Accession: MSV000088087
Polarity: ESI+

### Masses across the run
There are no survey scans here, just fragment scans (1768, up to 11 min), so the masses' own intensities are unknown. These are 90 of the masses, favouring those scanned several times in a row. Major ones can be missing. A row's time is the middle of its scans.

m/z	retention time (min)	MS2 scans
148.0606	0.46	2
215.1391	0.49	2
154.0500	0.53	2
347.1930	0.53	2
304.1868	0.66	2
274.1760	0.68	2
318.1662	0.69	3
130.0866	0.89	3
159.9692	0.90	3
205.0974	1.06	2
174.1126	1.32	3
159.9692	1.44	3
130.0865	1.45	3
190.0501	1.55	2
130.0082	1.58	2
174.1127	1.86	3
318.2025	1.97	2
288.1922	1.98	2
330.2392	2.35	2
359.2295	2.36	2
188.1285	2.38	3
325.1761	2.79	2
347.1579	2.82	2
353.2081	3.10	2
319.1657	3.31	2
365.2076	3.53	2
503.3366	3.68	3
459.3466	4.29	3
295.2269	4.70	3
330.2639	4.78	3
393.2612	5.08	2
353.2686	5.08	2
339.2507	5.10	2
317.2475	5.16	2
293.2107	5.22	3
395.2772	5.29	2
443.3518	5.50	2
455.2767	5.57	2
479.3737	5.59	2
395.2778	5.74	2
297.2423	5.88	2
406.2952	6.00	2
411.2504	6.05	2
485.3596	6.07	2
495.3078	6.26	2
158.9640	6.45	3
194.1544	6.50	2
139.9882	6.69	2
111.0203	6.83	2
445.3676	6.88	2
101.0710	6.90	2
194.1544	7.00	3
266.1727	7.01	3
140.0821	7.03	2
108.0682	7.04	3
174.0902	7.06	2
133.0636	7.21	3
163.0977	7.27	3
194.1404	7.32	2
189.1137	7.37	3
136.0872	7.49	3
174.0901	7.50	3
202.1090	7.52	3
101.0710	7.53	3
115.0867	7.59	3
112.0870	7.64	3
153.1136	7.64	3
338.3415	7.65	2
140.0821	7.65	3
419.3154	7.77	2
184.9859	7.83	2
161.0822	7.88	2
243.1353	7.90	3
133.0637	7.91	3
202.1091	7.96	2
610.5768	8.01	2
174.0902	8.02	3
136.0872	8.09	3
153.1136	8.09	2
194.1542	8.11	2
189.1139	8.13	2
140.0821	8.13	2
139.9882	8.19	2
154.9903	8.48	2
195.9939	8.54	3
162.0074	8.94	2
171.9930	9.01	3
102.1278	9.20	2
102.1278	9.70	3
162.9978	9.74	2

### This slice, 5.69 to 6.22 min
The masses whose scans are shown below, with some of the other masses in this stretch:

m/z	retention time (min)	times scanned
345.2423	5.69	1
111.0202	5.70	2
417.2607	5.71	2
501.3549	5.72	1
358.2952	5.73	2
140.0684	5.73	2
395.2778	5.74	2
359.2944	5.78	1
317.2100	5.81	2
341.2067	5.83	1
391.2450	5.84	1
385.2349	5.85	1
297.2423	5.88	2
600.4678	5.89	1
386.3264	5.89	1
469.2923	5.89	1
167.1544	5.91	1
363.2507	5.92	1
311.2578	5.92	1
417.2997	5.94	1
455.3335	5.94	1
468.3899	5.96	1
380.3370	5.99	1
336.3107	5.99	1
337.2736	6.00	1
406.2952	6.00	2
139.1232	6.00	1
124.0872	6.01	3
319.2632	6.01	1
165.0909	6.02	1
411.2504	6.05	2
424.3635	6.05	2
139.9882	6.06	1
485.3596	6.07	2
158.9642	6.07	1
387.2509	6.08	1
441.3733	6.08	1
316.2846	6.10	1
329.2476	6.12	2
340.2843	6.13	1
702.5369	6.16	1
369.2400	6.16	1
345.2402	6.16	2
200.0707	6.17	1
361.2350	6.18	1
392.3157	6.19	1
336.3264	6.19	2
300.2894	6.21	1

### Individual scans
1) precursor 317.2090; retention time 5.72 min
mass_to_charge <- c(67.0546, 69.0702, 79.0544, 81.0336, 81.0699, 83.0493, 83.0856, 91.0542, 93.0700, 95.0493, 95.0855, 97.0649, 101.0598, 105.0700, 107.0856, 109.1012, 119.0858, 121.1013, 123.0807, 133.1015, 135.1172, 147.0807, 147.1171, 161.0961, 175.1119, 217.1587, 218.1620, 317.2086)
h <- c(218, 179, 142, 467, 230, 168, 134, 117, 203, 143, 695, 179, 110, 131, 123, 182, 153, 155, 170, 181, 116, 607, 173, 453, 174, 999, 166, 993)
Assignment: Ion C18H30NaO3+, likely [M+Na]+ of C18H30O3; structure open. This scan alone may not settle the call.
Fragment ions: 67.0546 C5H7+; 69.0702 C5H9+; 79.0544 C6H7+; 81.0336 C5H5O+; 81.0699 C6H9+; 83.0493 C5H7O+; 83.0856 C6H11+; 91.0542 C7H7+; 93.0700 C7H9+; 95.0493 C6H7O+; 95.0855 C7H11+; 97.0649 C6H9O+; 101.0598 C5H9O2+; 105.0700 C8H9+; 107.0856 C8H11+; 109.1012 C8H13+; 119.0858 C9H11+; 121.1013 C9H13+; 123.0807 C8H11O+; 133.1015 C10H13+; 135.1172 C10H15+; 147.0807 C10H11O+; 147.1171 C11H15+; 161.0961 C11H13O+; 175.1119 C12H15O+; 217.1587 C15H21O+; 317.2086 C18H30NaO3+ (precursor)

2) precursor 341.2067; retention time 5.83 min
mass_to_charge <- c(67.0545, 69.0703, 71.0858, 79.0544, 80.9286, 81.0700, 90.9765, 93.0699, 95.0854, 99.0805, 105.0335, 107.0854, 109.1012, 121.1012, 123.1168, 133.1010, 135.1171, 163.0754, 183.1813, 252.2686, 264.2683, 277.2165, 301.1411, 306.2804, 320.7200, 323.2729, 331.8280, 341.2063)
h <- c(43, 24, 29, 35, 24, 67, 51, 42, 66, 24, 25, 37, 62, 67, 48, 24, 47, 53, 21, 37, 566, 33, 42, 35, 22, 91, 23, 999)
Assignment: Fragments with one fitting formula: 135.1171 C10H15+, 123.1168 C9H15+, 121.1012 C9H13+, 109.1012 C8H13+, 107.0854 C8H11+, 95.0854 C7H11+, 93.0699 C7H9+, 81.0700 C6H9+, 79.0544 C6H7+, 71.0858 C5H11+, 67.0545 C5H7+.

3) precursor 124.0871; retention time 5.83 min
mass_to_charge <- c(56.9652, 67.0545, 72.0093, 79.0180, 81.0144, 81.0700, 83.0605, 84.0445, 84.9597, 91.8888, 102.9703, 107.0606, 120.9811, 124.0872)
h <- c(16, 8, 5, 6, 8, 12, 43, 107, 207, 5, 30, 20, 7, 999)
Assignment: Ion formula probably C6H10N3+. This spectrum alone may not be enough to confirm it.

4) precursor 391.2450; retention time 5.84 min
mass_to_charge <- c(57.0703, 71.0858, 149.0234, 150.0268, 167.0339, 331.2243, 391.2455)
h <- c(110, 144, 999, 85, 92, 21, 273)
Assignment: Fragments with one fitting formula: 71.0858 C5H11+, 57.0703 C4H9+. Ranked ion formulas (unconfirmed): C21H36NaO5+ 0.09.

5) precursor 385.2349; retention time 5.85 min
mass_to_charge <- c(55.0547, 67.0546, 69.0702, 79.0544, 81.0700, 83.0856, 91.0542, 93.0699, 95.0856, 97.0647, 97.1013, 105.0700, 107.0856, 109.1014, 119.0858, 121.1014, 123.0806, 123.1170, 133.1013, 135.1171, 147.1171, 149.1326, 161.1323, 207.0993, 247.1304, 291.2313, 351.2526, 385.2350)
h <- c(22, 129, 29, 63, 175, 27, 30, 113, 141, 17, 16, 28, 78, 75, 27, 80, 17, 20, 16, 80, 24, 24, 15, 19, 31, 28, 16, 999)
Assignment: Ion C22H34NaO4+, likely [M+Na]+ of C22H34O4; structure open.
Fragment ions: 55.0547 C4H7+; 67.0546 C5H7+; 69.0702 C5H9+; 79.0544 C6H7+; 81.0700 C6H9+; 83.0856 C6H11+; 91.0542 C7H7+; 93.0699 C7H9+; 95.0856 C7H11+; 97.0647 C6H9O+; 97.1013 C7H13+; 105.0700 C8H9+; 107.0856 C8H11+; 109.1014 C8H13+; 119.0858 C9H11+; 121.1014 C9H13+; 123.0806 C8H11O+; 123.1170 C9H15+; 133.1013 C10H13+; 135.1171 C10H15+; 147.1171 C11H15+; 149.1326 C11H17+; 161.1323 C12H17+; 207.0993 C10H16NaO3+; 247.1304 C13H20NaO3+; 291.2313 C19H31O2+ (C3H3NaO2 lost); 385.2350 C22H34NaO4+ (precursor)

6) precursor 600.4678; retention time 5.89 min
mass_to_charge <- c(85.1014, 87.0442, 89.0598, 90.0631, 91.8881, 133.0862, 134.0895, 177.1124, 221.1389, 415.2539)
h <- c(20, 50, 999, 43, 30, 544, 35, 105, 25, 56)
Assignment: [M+NH4]+ of C30H62O10; probably Polidocanol, CCCCCCCCCCCCOCCOCCOCCOCCOCCOCCOCCOCCOCCO or a near isomer. Likely class: Organooxygen compounds.
Fragment ions: 87.0442 C4H7O2+; 89.0598 C4H9O2+; 133.0862 C6H13O3+; 177.1124 C8H17O4+; 415.2539 C18H39O10+

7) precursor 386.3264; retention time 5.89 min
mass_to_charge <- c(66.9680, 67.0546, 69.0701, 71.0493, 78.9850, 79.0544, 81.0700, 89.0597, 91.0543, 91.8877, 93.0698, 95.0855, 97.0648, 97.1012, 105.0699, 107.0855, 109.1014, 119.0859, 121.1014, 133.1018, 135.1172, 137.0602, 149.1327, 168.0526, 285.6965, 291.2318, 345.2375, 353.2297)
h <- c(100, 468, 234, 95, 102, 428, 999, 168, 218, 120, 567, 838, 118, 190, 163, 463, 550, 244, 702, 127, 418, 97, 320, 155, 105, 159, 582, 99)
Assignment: Ion formula probably C22H44NO4+.
Fragment ions: 67.0546 C5H7+; 69.0701 C5H9+; 71.0493 C4H7O+; 79.0544 C6H7+; 81.0700 C6H9+; 91.0543 C7H7+; 93.0698 C7H9+; 95.0855 C7H11+; 97.0648 C6H9O+; 97.1012 C7H13+; 105.0699 C8H9+; 107.0855 C8H11+; 109.1014 C8H13+; 119.0859 C9H11+; 121.1014 C9H13+; 133.1018 C10H13+; 135.1172 C10H15+; 137.0602 C8H9O2+; 149.1327 C11H17+; 291.2318 C19H31O2+

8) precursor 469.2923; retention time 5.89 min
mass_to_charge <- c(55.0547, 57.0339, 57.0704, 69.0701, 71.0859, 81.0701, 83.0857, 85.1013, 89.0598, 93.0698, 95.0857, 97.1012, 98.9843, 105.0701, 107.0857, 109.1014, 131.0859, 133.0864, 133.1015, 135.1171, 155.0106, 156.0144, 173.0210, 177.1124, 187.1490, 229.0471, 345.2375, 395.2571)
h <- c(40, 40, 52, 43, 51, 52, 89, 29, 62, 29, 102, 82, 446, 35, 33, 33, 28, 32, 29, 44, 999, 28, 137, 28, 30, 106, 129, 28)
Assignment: Likely the lipid LPG O-16:1 (C22H45O8P, [M+H]+).
Fragment ions: 55.0547 C4H7+; 57.0704 C4H9+; 69.0701 C5H9+; 71.0859 C5H11+; 81.0701 C6H9+; 83.0857 C6H11+; 89.0598 C4H9O2+; 95.0857 C7H11+; 97.1012 C7H13+; 98.9843 H4O4P+; 135.1171 C10H15+; 155.0106 C3H8O5P+; 173.0210 C3H10O6P+; 229.0471 C6H14O7P+

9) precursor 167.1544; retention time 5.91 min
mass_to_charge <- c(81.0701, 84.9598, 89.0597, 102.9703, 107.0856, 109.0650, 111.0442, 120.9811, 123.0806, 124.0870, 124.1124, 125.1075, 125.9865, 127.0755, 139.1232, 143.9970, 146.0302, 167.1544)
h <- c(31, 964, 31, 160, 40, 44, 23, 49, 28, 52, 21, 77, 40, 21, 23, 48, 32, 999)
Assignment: Ion formula probably C10H19N2+. This spectrum alone may not be enough to confirm it. Much of the strong signal is not assigned to this ion.

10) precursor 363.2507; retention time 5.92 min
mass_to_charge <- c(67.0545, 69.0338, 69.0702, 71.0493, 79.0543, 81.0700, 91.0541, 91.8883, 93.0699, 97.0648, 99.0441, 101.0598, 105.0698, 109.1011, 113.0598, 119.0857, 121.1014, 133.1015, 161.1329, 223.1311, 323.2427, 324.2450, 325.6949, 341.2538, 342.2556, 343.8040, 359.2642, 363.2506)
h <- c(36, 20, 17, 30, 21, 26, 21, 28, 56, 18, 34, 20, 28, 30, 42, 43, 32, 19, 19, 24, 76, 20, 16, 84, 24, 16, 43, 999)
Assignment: Ion C20H36NaO4+, likely [M+Na]+ of C20H36O4; structure open. This scan alone may not settle the call.
Fragment ions: 67.0545 C5H7+; 69.0338 C4H5O+; 69.0702 C5H9+; 71.0493 C4H7O+; 79.0543 C6H7+; 81.0700 C6H9+; 91.0541 C7H7+; 93.0699 C7H9+; 97.0648 C6H9O+; 99.0441 C5H7O2+; 101.0598 C5H9O2+; 105.0698 C8H9+; 109.1011 C8H13+; 113.0598 C6H9O2+; 119.0857 C9H11+; 121.1014 C9H13+; 133.1015 C10H13+; 161.1329 C12H17+; 223.1311 C11H20NaO3+; 363.2506 C20H36NaO4+ (precursor)

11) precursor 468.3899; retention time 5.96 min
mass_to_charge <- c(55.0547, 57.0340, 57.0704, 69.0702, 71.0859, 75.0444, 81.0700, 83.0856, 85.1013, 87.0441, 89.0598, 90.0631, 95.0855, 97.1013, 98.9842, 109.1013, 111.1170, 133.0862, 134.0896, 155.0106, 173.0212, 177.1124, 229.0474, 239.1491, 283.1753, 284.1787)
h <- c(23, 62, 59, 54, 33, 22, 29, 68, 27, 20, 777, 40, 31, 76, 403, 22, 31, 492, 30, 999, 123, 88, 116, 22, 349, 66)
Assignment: Ion C24H54NO7+, likely [M+NH4]+ of C24H50O7; structure open.

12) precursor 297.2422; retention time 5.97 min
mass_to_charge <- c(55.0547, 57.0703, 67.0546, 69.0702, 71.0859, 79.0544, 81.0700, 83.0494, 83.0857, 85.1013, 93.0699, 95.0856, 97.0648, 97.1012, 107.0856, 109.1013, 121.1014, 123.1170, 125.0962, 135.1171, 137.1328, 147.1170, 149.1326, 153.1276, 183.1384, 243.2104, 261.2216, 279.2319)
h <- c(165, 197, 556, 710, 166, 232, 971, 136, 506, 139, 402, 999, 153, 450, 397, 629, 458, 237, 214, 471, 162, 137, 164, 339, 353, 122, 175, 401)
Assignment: Tentatively the lipid FA 18:1;O2 (C18H34O4, [M+H-H2O]+).
Fragment ions: 55.0547 C4H7+; 57.0703 C4H9+; 67.0546 C5H7+; 69.0702 C5H9+; 71.0859 C5H11+; 79.0544 C6H7+; 81.0700 C6H9+; 83.0494 C5H7O+; 83.0857 C6H11+; 85.1013 C6H13+; 93.0699 C7H9+; 95.0856 C7H11+; 97.0648 C6H9O+; 97.1012 C7H13+; 107.0856 C8H11+; 109.1013 C8H13+; 121.1014 C9H13+; 123.1170 C9H15+; 125.0962 C8H13O+; 135.1171 C10H15+; 137.1328 C10H17+; 147.1170 C11H15+; 149.1326 C11H17+; 153.1276 C10H17O+; 183.1384 C11H19O2+; 243.2104 C18H27+ (3 H2O lost); 261.2216 C18H29O+ (2 H2O lost); 279.2319 C18H31O2+ (H2O lost)

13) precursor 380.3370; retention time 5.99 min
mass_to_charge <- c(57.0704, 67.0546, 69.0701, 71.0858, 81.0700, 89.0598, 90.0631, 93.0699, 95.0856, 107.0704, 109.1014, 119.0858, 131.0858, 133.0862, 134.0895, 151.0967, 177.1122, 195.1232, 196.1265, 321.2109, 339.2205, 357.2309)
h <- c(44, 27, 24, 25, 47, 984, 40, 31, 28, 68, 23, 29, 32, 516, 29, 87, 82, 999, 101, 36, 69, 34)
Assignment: [M+NH4]+ of C20H42O5; a weak lead is 3,6,9,12-Tetraoxatetracosan-1-ol, CCCCCCCCCCCCOCCOCCOCCOCCO or something close to it. Likely class: Organooxygen compounds.
Fragment ions: 57.0704 C4H9+; 81.0700 C6H9+; 107.0704 C4H11O3+; 151.0967 C6H15O4+; 195.1232 C8H19O5+

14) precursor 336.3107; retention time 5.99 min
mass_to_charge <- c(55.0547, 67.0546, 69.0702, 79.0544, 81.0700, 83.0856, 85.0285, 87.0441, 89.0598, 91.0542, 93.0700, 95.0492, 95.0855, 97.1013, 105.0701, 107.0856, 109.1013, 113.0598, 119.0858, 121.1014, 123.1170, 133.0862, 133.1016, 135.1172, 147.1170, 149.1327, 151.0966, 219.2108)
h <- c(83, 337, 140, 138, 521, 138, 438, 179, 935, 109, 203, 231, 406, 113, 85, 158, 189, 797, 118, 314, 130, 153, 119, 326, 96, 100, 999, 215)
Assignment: [M+NH4]+ of C18H38O4; a weak lead is Triethylene Glycol Monododecyl Ether, CCCCCCCCCCCCOCCOCCOCCO or something close to it.
Fragment ions: 55.0547 C4H7+; 67.0546 C5H7+; 69.0702 C5H9+; 79.0544 C6H7+; 81.0700 C6H9+; 83.0856 C6H11+; 85.0285 C4H5O2+; 87.0441 C4H7O2+; 91.0542 C7H7+; 93.0700 C7H9+; 95.0492 C6H7O+; 95.0855 C7H11+; 97.1013 C7H13+; 105.0701 C8H9+; 107.0856 C8H11+; 109.1013 C8H13+; 113.0598 C6H9O2+; 119.0858 C9H11+; 121.1014 C9H13+; 123.1170 C9H15+; 133.1016 C10H13+; 135.1172 C10H15+; 147.1170 C11H15+; 149.1327 C11H17+; 151.0966 C6H15O4+; 219.2108 C16H27+
Candidates for C18H38O4 [M+NH4]+, with the chance of each: Triethylene Glycol Monododecyl Ether, CCCCCCCCCCCCOCCOCCOCCO (20%); other (80%)

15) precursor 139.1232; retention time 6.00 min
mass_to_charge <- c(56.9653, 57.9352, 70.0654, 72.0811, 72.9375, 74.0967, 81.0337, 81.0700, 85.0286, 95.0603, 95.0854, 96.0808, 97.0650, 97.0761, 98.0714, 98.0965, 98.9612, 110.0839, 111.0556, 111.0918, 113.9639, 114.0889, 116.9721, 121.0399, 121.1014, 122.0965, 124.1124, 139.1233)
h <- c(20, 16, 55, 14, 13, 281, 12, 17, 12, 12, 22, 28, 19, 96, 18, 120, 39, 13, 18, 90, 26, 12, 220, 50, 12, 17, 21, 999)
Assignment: Ion formula probably C8H15N2+. This scan alone may not settle the call.
Fragment ions: 70.0654 C4H8N+ (C4H7N lost); 72.0811 C4H10N+ (C4H5N lost); 74.0967 C4H12N+ (C4H3N lost); 81.0700 C6H9+ (C2H6N2 lost); 95.0603 C5H7N2+ (C3H8 lost); 95.0854 C7H11+ (CH4N2 lost); 96.0808 C6H10N+ (C2H5N lost); 97.0761 C5H9N2+ (C3H6 lost); 98.0965 C6H12N+ (C2H3N lost); 111.0918 C6H11N2+ (C2H4 lost); 122.0965 C8H12N+ (NH3 lost); 139.1233 C8H15N2+ (precursor)

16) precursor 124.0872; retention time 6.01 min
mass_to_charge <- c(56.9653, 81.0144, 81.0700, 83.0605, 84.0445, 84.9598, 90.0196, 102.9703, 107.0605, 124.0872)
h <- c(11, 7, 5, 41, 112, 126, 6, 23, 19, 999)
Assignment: Ion formula probably C6H10N3+. This spectrum alone may not be enough to confirm it.

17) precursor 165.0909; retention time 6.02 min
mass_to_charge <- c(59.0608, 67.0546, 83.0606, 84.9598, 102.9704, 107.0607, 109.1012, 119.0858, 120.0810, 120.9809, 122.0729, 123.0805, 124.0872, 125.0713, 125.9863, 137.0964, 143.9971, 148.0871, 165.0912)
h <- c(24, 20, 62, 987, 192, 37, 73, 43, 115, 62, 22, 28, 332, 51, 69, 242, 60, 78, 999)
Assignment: Mass differences fit CO to 137.0964. Fragments with one fitting formula: 148.0871 C8H10N3+, 137.0964 C9H13O+, 125.0713 C6H9N2O+, 124.0872 C6H10N3+, 120.0810 C8H10N+, 109.1012 C8H13+.

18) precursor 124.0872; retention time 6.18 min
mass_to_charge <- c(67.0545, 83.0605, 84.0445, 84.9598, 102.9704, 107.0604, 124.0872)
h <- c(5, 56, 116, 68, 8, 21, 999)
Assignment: Ion formula probably C6H10N3+.

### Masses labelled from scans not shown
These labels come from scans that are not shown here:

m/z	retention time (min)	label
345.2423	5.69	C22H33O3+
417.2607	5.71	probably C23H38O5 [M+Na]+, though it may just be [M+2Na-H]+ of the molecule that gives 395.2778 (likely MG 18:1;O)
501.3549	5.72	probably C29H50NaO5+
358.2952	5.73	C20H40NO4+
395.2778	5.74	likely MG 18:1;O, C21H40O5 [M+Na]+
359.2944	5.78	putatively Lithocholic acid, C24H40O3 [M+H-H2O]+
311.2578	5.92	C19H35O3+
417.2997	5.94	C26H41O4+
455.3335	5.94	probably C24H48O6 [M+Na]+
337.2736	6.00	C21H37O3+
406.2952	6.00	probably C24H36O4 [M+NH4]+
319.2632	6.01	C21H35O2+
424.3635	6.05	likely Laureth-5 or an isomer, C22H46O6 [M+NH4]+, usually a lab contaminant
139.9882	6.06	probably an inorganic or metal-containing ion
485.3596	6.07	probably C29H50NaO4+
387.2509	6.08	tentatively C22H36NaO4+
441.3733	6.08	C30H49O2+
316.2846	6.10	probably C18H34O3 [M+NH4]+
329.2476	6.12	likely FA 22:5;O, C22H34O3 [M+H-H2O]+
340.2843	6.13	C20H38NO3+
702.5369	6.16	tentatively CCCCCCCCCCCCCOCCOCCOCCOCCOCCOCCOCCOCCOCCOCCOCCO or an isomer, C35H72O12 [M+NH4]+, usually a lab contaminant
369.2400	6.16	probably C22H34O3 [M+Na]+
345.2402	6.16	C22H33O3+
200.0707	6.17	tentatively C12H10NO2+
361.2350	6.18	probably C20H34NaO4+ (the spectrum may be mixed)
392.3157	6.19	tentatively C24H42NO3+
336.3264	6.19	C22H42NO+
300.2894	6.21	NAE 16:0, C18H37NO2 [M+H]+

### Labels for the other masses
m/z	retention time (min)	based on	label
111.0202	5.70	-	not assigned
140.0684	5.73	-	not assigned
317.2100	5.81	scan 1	probably C18H30O3 [M+Na]+
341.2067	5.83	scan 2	not assigned
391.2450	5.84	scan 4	not assigned
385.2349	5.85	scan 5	probably C22H34O4 [M+Na]+
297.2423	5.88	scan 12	tentatively FA 18:1;O2, C18H34O4 [M+H-H2O]+
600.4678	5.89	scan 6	likely Polidocanol or an isomer, C30H62O10 [M+NH4]+, usually a lab contaminant
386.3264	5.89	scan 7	tentatively C22H44NO4+
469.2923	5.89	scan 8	likely LPG O-16:1, C22H45O8P [M+H]+
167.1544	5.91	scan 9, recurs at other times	tentatively C10H19N2+ (the spectrum may be mixed) (perhaps background, or a peak's tail)
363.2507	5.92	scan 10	probably C20H36O4 [M+Na]+
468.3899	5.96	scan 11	probably C24H50O7 [M+NH4]+, in a PEG-type series, so probably a contaminant
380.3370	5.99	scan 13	tentatively 3,6,9,12-Tetraoxatetracosan-1-ol or an isomer, C20H42O5 [M+NH4]+, usually a lab contaminant
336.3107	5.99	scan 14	tentatively Triethylene Glycol Monododecyl Ether or an isomer, C18H38O4 [M+NH4]+, usually a lab contaminant
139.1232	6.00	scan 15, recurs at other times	tentatively C8H15N2+ (perhaps background, or a peak's tail)
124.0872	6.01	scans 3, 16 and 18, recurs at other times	tentatively C6H10N3+ (perhaps background, or a peak's tail)
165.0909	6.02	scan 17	not assigned
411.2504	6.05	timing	probably [M+Na]+ of the molecule that gives 406.2952 (C24H36O4)
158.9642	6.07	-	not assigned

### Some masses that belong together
- At 6.00 min, 2 masses probably come from one molecule, C24H36O4: 406.2952 [M+NH4]+ and 411.2504 [M+Na]+.